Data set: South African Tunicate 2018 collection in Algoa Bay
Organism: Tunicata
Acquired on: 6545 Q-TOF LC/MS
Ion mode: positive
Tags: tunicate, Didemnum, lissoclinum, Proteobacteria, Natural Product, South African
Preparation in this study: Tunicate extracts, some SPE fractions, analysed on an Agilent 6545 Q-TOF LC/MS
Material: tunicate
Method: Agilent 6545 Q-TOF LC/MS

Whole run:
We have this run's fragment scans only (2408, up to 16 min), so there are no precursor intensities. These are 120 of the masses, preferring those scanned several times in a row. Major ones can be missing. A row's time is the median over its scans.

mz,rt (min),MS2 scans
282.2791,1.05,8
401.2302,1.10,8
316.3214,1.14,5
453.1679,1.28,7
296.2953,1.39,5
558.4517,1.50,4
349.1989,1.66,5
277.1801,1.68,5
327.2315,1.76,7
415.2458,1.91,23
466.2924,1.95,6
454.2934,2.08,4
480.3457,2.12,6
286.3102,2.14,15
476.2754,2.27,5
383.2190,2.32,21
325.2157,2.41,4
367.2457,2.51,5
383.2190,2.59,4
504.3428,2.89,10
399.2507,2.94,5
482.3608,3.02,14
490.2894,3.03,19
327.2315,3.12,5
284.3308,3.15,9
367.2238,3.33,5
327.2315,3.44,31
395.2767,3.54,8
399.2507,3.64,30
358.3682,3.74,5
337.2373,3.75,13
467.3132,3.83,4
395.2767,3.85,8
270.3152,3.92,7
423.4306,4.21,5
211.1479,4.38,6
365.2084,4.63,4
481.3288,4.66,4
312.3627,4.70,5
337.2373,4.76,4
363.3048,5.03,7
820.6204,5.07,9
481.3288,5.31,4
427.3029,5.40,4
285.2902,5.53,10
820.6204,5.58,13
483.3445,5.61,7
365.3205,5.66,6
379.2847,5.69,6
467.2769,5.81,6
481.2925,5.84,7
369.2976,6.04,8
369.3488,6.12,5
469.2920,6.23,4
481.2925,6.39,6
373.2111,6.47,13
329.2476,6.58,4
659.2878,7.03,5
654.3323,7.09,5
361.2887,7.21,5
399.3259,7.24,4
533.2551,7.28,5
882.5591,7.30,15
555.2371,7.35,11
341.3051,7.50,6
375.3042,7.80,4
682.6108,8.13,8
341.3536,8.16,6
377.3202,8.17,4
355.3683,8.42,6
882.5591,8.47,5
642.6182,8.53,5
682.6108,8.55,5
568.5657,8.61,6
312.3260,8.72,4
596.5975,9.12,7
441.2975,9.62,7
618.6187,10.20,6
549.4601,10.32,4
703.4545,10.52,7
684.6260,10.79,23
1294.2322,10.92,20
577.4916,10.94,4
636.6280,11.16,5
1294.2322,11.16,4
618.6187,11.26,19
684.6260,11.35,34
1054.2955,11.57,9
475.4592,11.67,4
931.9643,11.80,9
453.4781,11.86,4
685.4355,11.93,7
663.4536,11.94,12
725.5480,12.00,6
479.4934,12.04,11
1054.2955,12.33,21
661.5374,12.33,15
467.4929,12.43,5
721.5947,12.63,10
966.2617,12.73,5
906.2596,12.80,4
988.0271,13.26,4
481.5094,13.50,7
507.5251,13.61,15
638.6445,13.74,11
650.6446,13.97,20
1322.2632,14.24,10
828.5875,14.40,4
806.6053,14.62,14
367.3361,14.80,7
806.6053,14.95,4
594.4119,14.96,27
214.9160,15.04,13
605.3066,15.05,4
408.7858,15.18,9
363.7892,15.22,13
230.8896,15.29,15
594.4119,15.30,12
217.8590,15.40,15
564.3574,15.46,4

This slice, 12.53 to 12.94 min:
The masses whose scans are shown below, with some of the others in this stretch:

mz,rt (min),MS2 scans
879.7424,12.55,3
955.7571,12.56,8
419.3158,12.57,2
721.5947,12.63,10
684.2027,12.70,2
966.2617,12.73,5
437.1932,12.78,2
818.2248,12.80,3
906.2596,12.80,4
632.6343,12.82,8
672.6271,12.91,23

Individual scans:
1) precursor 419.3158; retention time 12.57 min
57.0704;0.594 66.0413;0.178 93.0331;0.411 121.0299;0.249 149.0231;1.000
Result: Tentatively Diisononyl phthalate, CC(C)CCCCCCOC(=O)c1ccccc1C(=O)OCCCCCCC(C)C or a related isomer (C26H42O4, [M+H]+). Confidence 0.58.
Fragment ions: 149.0231 C8H5O3+; 93.0331 C6H5O+; 57.0704 C4H9+

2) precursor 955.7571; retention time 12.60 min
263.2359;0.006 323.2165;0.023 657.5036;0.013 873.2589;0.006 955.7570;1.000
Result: Best ion formula, uncertain: C57H104NaO9+.

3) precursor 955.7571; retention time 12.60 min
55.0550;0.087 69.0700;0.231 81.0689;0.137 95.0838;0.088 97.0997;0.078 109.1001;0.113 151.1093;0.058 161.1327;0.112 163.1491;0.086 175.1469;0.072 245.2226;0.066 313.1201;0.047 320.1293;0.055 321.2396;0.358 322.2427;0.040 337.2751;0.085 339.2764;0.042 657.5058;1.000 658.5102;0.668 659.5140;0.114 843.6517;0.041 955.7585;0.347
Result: Best ion formula, uncertain: C57H104NaO9+.
Fragment ions: 955.7585 C57H104NaO9+ precursor; 658.5102 C39H71NaO6+•; 337.2751 C21H37O3+; 321.2396 C18H34NaO3+; 161.1327 C12H17+; 151.1093 C8H16NaO+; 109.1001 C8H13+; 81.0689 C6H9+; 69.0700 C5H9+; 55.0550 C4H7+

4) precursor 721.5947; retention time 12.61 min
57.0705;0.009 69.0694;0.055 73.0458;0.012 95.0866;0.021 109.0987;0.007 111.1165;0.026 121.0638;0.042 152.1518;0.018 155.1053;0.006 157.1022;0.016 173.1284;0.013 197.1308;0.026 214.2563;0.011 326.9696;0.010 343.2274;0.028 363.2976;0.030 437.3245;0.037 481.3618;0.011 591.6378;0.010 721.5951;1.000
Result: Low-mass fragments fit 111.1165 C8H15+, 69.0694 C5H9+, 57.0705 C4H9+. Formula: undetermined. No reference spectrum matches.

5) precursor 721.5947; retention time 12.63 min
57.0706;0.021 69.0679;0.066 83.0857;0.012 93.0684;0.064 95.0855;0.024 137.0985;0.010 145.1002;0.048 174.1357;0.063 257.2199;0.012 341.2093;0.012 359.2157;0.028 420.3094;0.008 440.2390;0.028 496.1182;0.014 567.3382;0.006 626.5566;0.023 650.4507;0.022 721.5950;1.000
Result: Low-mass fragments fit 145.1002 C11H13+, 95.0855 C7H11+, 83.0857 C6H11+, 57.0706 C4H9+. Formula: undetermined. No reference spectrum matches.

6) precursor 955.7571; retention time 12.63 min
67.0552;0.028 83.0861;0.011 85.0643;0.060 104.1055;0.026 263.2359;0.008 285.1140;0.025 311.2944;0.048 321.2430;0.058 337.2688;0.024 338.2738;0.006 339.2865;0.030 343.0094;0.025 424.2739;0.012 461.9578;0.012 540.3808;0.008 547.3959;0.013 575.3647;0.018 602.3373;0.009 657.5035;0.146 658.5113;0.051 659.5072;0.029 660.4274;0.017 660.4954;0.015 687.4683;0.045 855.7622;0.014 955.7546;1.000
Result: Best ion formula, uncertain: C57H104NaO9+.
Fragment ions: 955.7546 C57H104NaO9+ precursor; 658.5113 C39H71NaO6+•; 657.5035 C39H70NaO6+; 339.2865 C19H40NaO3+; 321.2430 C20H33O3+; 311.2944 C20H39O2+; 263.2359 C18H31O+; 85.0643 C5H9O+; 83.0861 C6H11+; 67.0552 C5H7+

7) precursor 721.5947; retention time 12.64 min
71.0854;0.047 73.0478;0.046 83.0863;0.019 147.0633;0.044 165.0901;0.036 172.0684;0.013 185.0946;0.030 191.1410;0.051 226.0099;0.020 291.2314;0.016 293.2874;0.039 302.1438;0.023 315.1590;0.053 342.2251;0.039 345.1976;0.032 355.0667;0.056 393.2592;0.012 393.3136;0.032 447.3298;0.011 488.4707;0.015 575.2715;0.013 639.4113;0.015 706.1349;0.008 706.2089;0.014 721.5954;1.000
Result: Low-mass fragments fit 83.0863 C6H11+, 71.0854 C5H11+. Formula: undetermined. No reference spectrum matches.

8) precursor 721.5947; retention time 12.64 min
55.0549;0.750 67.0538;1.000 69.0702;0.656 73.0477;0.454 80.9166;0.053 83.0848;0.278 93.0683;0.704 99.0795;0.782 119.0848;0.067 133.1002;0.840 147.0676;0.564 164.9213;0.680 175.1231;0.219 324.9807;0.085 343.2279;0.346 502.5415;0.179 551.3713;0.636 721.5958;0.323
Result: Low-mass fragments fit 133.1002 C10H13+, 119.0848 C9H11+, 83.0848 C6H11+, 69.0702 C5H9+, 67.0538 C5H7+, 55.0549 C4H7+. Formula candidates: C39H81N2O9+, score 0.17. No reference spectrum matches.

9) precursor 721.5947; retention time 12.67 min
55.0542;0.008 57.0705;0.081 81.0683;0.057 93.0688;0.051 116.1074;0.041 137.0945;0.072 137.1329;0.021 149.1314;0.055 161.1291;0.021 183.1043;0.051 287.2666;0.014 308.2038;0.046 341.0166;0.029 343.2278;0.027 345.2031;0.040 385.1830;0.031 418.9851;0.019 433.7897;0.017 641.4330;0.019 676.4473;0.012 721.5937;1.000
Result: Low-mass fragments fit 137.1329 C10H17+, 116.1074 C6H14NO+, 57.0705 C4H9+, 55.0542 C4H7+. Formula: undetermined. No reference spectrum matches.

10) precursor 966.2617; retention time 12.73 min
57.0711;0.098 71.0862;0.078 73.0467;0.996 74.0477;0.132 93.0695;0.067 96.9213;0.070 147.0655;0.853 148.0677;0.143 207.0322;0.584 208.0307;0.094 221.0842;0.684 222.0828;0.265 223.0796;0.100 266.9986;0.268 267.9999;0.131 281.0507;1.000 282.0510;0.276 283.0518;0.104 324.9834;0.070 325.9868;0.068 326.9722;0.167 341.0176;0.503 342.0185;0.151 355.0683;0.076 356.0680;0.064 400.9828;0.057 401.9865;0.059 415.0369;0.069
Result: Reads as siloxane background ion. Confidence 0.95.

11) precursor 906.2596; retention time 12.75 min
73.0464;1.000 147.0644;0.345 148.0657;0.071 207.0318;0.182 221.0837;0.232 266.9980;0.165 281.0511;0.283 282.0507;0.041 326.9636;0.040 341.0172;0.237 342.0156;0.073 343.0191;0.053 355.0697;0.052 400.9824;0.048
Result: Reads as siloxane background ion. Confidence 0.95.

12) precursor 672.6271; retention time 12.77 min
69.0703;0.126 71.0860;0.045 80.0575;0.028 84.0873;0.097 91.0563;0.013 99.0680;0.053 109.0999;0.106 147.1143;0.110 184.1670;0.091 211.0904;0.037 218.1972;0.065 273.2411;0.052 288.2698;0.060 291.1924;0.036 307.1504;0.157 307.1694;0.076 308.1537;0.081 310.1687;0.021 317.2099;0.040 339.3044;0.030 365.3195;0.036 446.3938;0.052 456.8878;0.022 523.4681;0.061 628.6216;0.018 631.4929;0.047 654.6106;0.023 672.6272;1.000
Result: Low-mass fragments fit 71.0860 C5H11+, 69.0703 C5H9+. Formula: undetermined. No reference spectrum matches.

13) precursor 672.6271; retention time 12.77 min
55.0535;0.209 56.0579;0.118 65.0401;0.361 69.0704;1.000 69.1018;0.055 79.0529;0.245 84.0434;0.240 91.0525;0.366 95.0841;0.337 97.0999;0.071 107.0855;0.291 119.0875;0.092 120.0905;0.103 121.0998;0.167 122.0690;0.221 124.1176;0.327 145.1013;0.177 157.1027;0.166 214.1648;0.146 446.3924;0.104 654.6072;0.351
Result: Best ion formula, uncertain: C44H82NO3+.

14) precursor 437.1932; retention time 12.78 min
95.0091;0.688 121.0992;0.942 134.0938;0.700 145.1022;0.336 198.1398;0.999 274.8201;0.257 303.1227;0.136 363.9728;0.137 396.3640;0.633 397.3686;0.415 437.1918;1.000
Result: Best ion formula, uncertain: C24H30NaO6+. This scan alone may not settle the call. Confidence 0.70.
Fragment ions: 437.1918 C24H30NaO6+ precursor; 303.1227 C17H19O5+; 198.1398 C15H18+•

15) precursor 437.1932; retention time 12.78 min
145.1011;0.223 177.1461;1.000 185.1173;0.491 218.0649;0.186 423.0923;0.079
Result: Best ion formula, uncertain: C24H30NaO6+. This scan alone may not settle the call. Some main peaks are unassigned, so the spectrum may be mixed.

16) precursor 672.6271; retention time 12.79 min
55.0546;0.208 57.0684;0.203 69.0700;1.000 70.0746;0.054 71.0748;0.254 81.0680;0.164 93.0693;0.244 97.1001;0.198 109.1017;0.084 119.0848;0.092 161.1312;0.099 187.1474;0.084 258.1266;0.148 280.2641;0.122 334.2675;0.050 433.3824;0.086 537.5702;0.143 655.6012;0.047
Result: Formula candidates: C44H82NO3+, score 0.70. Under C44H82NO3+: fragment formulas: 655.6012 C44H79O3+, 280.2641 C18H34NO+, 187.1474 C14H19+, 119.0848 C9H11+, 109.1017 C8H13+, 97.1001 C7H13+, 93.0693 C7H9+, 69.0700 C5H9+, 55.0546 C4H7+. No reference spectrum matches.

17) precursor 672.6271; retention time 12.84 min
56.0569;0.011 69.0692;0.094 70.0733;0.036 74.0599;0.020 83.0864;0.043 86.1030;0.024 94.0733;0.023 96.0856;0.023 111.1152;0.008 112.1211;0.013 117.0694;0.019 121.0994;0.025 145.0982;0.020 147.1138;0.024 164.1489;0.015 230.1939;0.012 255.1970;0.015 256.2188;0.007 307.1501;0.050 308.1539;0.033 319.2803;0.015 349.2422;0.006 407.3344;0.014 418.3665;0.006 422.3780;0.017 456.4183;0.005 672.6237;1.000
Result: Low-mass fragments fit 117.0694 C9H9+, 74.0599 C3H8NO+, 69.0692 C5H9+. Formula: undetermined. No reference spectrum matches.

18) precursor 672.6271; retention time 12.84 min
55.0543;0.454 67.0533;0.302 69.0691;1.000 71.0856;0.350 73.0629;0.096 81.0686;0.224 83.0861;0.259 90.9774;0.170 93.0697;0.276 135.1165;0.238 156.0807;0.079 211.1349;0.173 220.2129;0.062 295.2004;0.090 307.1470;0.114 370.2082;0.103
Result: Formula candidates: C44H82NO3+, score 0.67. Under C44H82NO3+: peaks explained: 156.0807 C11H10N+, 135.1165 C10H15+, 93.0697 C7H9+, 83.0861 C6H11+, 71.0856 C5H11+, 69.0691 C5H9+, 67.0533 C5H7+, 55.0543 C4H7+. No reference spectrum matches.

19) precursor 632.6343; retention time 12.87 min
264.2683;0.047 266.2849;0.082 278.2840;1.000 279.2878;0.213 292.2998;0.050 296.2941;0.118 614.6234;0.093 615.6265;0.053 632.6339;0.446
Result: Ion formula C42H82NO2+; adduct and structure open. Confidence 1.00.
Fragment ions: 632.6339 C42H82NO2+ precursor; 614.6234 C42H80NO+ loss of H2O; 296.2941 C19H38NO+; 292.2998 C20H38N+; 278.2840 C19H36N+; 266.2849 C18H36N+; 264.2683 C18H34N+

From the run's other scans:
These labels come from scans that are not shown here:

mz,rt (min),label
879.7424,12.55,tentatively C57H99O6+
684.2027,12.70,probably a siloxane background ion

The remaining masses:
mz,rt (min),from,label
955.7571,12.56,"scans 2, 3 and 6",tentatively C57H104NaO9+
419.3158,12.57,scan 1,"tentatively Diisononyl phthalate or an isomer, C26H42O4 [M+H]+, usually a lab contaminant"
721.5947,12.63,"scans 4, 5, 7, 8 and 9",unassigned
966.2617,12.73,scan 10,probably a siloxane background ion
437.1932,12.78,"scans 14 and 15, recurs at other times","tentatively C24H30NaO6+ (perhaps background, or a peak's tail)"
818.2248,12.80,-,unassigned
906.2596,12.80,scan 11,probably a siloxane background ion
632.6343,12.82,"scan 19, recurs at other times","C42H82NO2+ (perhaps background, or a peak's tail)"
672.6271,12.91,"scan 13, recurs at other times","tentatively C44H82NO3+ (perhaps background, or a peak's tail)"